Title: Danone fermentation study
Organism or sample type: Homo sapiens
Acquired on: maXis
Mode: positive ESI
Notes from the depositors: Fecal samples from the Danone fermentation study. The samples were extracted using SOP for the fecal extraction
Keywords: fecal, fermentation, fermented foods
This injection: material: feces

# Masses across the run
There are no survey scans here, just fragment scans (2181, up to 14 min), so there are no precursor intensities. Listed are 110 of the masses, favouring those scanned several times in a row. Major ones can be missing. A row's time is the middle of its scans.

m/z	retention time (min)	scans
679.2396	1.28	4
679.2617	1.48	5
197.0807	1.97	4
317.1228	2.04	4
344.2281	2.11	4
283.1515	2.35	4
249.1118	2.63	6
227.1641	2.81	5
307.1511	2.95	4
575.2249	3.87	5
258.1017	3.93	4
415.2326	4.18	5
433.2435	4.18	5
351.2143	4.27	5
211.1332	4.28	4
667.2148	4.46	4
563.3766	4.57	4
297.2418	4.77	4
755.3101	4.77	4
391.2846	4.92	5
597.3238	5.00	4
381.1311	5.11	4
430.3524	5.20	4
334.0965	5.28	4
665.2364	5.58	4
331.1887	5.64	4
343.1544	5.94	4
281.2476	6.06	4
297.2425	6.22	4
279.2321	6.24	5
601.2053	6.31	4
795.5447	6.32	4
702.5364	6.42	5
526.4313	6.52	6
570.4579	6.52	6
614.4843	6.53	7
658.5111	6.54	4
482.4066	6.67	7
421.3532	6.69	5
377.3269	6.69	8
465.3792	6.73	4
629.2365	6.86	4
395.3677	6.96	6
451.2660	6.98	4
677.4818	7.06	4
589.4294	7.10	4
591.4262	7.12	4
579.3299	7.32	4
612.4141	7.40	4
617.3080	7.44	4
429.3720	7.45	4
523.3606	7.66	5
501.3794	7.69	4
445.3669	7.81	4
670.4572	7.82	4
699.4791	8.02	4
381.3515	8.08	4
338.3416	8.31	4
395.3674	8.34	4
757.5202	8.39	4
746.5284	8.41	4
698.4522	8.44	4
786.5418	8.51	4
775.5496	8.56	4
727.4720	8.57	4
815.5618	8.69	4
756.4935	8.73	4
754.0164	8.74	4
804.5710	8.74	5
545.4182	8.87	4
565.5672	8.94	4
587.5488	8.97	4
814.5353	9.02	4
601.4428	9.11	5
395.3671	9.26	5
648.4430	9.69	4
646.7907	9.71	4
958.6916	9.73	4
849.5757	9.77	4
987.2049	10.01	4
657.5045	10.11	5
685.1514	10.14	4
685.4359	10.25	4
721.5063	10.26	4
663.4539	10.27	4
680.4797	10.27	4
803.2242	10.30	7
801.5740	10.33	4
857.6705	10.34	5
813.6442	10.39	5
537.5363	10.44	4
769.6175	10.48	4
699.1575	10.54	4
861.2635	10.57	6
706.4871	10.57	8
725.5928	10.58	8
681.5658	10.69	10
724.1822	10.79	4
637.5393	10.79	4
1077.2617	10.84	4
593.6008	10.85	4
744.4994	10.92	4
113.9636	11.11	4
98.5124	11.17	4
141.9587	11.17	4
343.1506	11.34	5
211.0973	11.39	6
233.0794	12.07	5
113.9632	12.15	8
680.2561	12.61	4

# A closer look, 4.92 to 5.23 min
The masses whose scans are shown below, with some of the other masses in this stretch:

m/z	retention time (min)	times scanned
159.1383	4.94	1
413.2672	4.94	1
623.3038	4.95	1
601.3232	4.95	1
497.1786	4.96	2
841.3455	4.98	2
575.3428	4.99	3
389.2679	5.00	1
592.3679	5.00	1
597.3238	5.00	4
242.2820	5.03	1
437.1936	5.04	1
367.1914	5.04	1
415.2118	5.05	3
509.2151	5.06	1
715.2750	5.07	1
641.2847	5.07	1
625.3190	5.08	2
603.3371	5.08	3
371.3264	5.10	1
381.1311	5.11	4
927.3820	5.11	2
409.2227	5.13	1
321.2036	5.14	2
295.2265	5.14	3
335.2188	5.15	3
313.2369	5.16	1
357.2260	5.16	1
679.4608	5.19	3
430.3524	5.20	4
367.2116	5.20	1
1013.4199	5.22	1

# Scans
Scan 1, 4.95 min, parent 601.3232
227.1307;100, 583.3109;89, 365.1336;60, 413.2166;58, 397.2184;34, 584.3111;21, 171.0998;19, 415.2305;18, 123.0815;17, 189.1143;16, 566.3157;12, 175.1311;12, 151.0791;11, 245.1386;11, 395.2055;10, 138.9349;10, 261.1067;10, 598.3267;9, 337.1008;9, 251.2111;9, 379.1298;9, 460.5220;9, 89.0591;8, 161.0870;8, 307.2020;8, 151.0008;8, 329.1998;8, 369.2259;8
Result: Neutral losses: H2O to 583.3109. Small ions: 89.0591 C4H9O2+.

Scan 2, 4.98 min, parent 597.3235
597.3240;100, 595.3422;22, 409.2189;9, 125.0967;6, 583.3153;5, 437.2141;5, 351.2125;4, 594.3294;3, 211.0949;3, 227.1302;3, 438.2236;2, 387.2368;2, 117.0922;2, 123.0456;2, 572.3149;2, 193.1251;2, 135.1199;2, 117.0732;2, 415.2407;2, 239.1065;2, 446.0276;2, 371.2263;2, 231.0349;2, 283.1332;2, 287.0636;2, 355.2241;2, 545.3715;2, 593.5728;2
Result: Ion formula C29H50NaO11+; adduct and structure open. A better scan would help confirm this.

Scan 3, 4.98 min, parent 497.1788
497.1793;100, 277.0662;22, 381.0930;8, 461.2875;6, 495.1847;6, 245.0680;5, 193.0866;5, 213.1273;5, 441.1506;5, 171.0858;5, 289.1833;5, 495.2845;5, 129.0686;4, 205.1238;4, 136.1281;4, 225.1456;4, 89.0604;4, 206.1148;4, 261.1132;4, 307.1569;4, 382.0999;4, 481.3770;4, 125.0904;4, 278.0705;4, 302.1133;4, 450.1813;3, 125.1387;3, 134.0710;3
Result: Best ion formula, uncertain: C25H30NaO9+. A better scan would help confirm this.

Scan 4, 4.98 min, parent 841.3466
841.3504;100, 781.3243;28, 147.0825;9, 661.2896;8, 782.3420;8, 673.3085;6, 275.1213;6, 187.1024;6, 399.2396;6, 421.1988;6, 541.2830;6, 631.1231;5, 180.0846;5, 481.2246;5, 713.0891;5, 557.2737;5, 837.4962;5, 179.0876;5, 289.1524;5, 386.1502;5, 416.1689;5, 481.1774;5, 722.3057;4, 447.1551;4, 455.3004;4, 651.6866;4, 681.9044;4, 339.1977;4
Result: Neutral losses: C2H4O2 to 781.3243.

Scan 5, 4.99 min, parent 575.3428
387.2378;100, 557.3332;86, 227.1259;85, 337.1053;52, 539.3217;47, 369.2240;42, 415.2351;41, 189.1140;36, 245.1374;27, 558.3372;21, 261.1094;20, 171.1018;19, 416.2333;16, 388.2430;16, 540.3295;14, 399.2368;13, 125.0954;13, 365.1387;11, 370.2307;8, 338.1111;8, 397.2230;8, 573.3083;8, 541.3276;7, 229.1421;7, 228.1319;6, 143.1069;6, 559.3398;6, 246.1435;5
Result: Best ion formula, uncertain: C29H51O11+.

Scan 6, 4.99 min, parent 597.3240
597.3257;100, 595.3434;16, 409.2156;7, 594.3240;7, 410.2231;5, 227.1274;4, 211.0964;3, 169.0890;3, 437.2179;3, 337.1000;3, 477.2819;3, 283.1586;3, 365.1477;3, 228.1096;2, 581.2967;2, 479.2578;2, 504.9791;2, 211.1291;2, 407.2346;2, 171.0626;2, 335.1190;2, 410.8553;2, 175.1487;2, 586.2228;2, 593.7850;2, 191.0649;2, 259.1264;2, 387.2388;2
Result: Ion formula C29H50NaO11+; adduct and structure open. A better scan would help confirm this.

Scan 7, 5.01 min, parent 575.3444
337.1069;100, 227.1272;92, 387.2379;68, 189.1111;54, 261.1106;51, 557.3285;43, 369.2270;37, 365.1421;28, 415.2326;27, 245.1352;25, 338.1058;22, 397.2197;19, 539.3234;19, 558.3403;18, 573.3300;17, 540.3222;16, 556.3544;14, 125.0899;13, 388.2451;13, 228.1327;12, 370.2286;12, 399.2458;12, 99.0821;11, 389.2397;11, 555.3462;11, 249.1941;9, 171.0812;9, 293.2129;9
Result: Ion C29H51O11+, likely [M+H]+ of C29H50O11; structure open. (p = 0.78).
Assigned peaks:
  171.0812: C12H11O+
  189.1111: C9H17O4+
  227.1272: C12H19O4+
  261.1106: C15H17O4+
  365.1421: C15H25O10+
  369.2270: C20H33O6+
  387.2379: C20H35O7+
  397.2197: C21H33O7+
  415.2326: C21H35O8+
  539.3234: C29H47O9+
  557.3285: C29H49O10+
  558.3403: C29H50O10+•

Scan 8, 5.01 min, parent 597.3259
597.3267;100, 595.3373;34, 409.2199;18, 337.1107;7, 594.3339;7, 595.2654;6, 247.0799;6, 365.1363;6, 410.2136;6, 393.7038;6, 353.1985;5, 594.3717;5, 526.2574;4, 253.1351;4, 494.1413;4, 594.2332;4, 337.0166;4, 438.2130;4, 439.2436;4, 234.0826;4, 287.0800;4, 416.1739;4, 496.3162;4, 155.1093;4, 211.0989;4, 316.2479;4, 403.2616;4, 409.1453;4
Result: Comes out with scan 7, and the two masses fit one molecule, C29H50O11, as [M+H]+ there and [M+Na]+ here. The ion is then C29H50NaO11+.

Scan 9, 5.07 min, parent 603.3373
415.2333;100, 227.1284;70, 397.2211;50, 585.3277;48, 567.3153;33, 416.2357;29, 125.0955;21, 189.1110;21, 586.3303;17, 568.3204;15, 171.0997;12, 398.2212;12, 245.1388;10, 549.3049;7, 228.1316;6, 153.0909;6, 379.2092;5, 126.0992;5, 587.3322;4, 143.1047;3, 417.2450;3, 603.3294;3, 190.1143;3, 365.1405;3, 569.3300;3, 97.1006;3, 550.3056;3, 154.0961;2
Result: Best ion formula, uncertain: C30H51O12+.
Assigned peaks:
  125.0955: C8H13O+
  153.0909: C9H13O2+
  189.1110: C9H17O4+
  227.1284: C12H19O4+
  245.1388: C12H21O5+
  379.2092: C21H31O6+
  397.2211: C21H33O7+
  415.2333: C21H35O8+
  549.3049: C30H45O9+
  567.3153: C30H47O10+
  585.3277: C30H49O11+

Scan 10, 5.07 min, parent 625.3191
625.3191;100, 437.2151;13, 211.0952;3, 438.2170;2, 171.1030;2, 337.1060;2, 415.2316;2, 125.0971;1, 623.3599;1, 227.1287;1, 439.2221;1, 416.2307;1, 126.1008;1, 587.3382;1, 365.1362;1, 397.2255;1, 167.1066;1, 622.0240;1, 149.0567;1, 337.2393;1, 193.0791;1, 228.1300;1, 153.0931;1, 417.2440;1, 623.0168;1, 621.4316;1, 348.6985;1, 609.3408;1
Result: Best ion formula, uncertain: C30H50NaO12+. A better scan would help confirm this. (p = 0.80).
Assigned peaks:
  149.0567: C7H10NaO2+
  167.1066: C10H15O2+
  211.0952: C11H15O4+
  227.1287: C12H19O4+
  417.2440: C19H38NaO8+
  625.3191: C30H50NaO12+ precursor

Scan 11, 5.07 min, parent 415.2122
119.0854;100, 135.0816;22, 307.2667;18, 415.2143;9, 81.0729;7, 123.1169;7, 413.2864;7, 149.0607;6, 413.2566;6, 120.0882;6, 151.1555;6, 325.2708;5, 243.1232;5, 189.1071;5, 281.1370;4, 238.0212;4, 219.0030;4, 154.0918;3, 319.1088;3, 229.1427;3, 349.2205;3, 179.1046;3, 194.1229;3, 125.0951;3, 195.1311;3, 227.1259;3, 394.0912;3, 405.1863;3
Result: Ion C24H31O6+, likely [M+H]+ of C24H30O6; structure open. (p = 0.76).
Assigned peaks:
  119.0854: C9H11+
  123.1169: C9H15+
  243.1232: C12H19O5+
  281.1370: C15H21O5+
  415.2143: C24H31O6+ precursor
Structure candidates for C24H30O6 [M+H]+, most likely first:
  14% Austinoneol, C=C1C2(C)CC3=C(C)C4(C=CC(=O)OC4(C)C)CCC3(C)C1(C(=O)OC)C(=O)C2O
  86% other

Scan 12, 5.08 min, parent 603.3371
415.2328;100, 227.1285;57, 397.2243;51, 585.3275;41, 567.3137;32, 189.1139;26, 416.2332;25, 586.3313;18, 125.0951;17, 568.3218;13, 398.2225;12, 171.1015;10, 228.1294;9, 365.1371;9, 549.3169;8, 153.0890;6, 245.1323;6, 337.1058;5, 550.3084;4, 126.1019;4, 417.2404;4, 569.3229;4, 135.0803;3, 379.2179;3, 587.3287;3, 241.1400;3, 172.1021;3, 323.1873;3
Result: Best ion formula, uncertain: C30H51O12+.
Assigned peaks:
  125.0951: C8H13O+
  171.1015: C9H15O3+
  227.1285: C12H19O4+
  245.1323: C19H17+
  415.2328: C21H35O8+
  567.3137: C30H47O10+
  568.3218: C30H48O10+•
  585.3275: C30H49O11+

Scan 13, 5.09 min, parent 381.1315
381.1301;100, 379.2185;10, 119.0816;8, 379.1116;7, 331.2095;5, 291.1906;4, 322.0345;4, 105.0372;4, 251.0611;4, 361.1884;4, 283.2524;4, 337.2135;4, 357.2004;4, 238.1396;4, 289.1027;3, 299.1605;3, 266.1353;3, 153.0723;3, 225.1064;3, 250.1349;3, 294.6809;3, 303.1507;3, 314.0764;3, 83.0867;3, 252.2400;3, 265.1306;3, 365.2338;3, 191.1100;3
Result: Best ion formula, uncertain: C20H22NaO6+. A better scan would help confirm this.

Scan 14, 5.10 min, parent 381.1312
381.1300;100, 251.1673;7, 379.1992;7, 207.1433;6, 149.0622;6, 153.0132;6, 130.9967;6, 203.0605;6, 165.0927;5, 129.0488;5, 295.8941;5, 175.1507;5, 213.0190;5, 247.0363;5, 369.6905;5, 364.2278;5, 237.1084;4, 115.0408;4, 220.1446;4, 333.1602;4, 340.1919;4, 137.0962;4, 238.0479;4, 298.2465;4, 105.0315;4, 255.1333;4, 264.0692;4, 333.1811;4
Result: Best ion formula, uncertain: C20H22NaO6+.

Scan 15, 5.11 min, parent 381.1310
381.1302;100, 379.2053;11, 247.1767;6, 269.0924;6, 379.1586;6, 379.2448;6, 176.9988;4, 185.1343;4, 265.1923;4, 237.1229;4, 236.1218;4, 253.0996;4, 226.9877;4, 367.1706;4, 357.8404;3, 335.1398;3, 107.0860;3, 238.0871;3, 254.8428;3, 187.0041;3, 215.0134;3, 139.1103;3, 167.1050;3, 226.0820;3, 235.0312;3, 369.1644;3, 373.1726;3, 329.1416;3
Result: Best ion formula, uncertain: C20H22NaO6+. A better scan would help confirm this.

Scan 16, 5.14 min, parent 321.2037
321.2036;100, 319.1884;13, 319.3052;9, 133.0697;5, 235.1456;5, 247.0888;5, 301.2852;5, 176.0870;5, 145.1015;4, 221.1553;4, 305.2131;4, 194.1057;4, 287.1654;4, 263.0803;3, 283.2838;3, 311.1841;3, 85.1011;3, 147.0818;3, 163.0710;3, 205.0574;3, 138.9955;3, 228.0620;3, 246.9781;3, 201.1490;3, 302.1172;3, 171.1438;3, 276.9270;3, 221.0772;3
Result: Best ion formula, uncertain: C17H30NaO4+. This ion alone may not settle the call.

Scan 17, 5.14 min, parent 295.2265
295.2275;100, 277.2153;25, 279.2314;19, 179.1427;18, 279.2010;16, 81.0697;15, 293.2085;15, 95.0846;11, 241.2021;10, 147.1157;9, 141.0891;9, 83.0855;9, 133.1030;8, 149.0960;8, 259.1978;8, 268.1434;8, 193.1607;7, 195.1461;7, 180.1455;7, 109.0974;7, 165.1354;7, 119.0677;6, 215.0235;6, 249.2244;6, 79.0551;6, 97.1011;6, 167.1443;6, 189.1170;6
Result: Ion formula C18H31O3+; adduct and structure open.

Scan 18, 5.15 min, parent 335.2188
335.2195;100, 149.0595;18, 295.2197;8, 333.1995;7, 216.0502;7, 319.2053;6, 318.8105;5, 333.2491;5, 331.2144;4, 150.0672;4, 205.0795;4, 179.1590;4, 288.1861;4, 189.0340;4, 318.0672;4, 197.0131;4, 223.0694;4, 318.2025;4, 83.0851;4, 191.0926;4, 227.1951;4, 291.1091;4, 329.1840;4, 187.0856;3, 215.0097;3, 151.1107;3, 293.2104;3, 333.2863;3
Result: Best ion formula, uncertain: C18H32NaO4+.

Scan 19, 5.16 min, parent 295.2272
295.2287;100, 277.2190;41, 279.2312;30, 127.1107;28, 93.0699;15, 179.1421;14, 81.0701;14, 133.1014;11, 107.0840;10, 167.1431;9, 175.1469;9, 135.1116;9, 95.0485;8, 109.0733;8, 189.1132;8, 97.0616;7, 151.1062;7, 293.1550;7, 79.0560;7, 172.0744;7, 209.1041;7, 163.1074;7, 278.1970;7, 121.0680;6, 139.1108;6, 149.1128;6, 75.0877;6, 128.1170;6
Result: Small ions: 167.1431 C11H19O+, 133.1014 C10H13+, 93.0699 C7H9+, 81.0701 C6H9+.

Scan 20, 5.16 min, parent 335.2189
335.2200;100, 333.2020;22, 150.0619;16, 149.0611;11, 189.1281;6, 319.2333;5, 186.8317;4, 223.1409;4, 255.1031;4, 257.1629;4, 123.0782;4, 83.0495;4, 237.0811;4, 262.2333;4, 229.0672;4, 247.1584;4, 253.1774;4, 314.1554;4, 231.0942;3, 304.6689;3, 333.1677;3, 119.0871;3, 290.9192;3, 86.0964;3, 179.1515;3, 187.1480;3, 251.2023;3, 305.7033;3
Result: Small ions: 86.0964 C5H12N+, 83.0495 C5H7O+.

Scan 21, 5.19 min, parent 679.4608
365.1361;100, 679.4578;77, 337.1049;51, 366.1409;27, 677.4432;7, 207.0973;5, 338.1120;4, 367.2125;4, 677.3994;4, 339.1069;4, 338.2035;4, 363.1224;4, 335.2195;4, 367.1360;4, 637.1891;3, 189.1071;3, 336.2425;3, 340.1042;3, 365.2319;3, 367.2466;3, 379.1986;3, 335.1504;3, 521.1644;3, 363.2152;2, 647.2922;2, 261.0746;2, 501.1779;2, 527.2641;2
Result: Best ion formula, uncertain: C33H68NaO12+. This ion alone may not settle the call.

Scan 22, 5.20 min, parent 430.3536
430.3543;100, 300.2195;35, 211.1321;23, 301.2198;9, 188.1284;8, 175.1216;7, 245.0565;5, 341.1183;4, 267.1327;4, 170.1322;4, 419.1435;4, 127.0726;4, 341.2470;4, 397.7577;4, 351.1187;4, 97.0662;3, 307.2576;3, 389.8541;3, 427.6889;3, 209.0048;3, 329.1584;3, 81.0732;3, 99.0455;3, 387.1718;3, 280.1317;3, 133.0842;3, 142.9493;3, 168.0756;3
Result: Not annotated.

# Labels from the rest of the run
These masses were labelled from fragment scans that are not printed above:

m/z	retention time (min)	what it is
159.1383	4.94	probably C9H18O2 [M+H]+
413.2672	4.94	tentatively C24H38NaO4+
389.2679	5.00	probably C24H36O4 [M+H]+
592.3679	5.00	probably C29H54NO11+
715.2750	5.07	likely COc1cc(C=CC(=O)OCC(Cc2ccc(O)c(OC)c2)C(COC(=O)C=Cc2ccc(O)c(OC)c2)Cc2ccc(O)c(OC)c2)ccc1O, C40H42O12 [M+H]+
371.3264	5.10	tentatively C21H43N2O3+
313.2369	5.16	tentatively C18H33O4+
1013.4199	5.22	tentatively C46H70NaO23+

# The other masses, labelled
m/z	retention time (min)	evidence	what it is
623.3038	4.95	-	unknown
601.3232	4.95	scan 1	unknown
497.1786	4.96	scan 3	tentatively C25H30NaO9+
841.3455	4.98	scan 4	unknown
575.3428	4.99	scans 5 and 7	probably C29H50O11 [M+H]+
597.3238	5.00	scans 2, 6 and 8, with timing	probably [M+Na]+ of the molecule that gives 575.3428 (C29H50O11)
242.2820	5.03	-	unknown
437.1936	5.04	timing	probably [M+Na]+ of the molecule that gives 415.2118 (C24H30O6)
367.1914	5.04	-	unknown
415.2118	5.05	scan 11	probably C24H30O6 [M+H]+
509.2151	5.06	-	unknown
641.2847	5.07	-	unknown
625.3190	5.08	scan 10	tentatively C30H50NaO12+
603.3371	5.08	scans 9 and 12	tentatively C30H51O12+
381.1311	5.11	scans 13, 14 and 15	tentatively C20H22NaO6+
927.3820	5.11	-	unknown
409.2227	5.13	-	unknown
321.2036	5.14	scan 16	tentatively C17H30NaO4+
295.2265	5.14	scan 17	probably C18H31O3+
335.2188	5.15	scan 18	tentatively C18H32NaO4+
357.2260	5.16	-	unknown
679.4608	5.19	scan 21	tentatively C33H68NaO12+
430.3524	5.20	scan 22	unknown
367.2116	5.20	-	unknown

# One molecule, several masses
- At 4.99 min, 2 masses probably come from one molecule, C29H50O11: 575.3428 [M+H]+ and 597.3238 [M+Na]+.
- At 5.05 min, 2 masses probably come from one molecule, C24H30O6: 415.2118 [M+H]+ and 437.1936 [M+Na]+.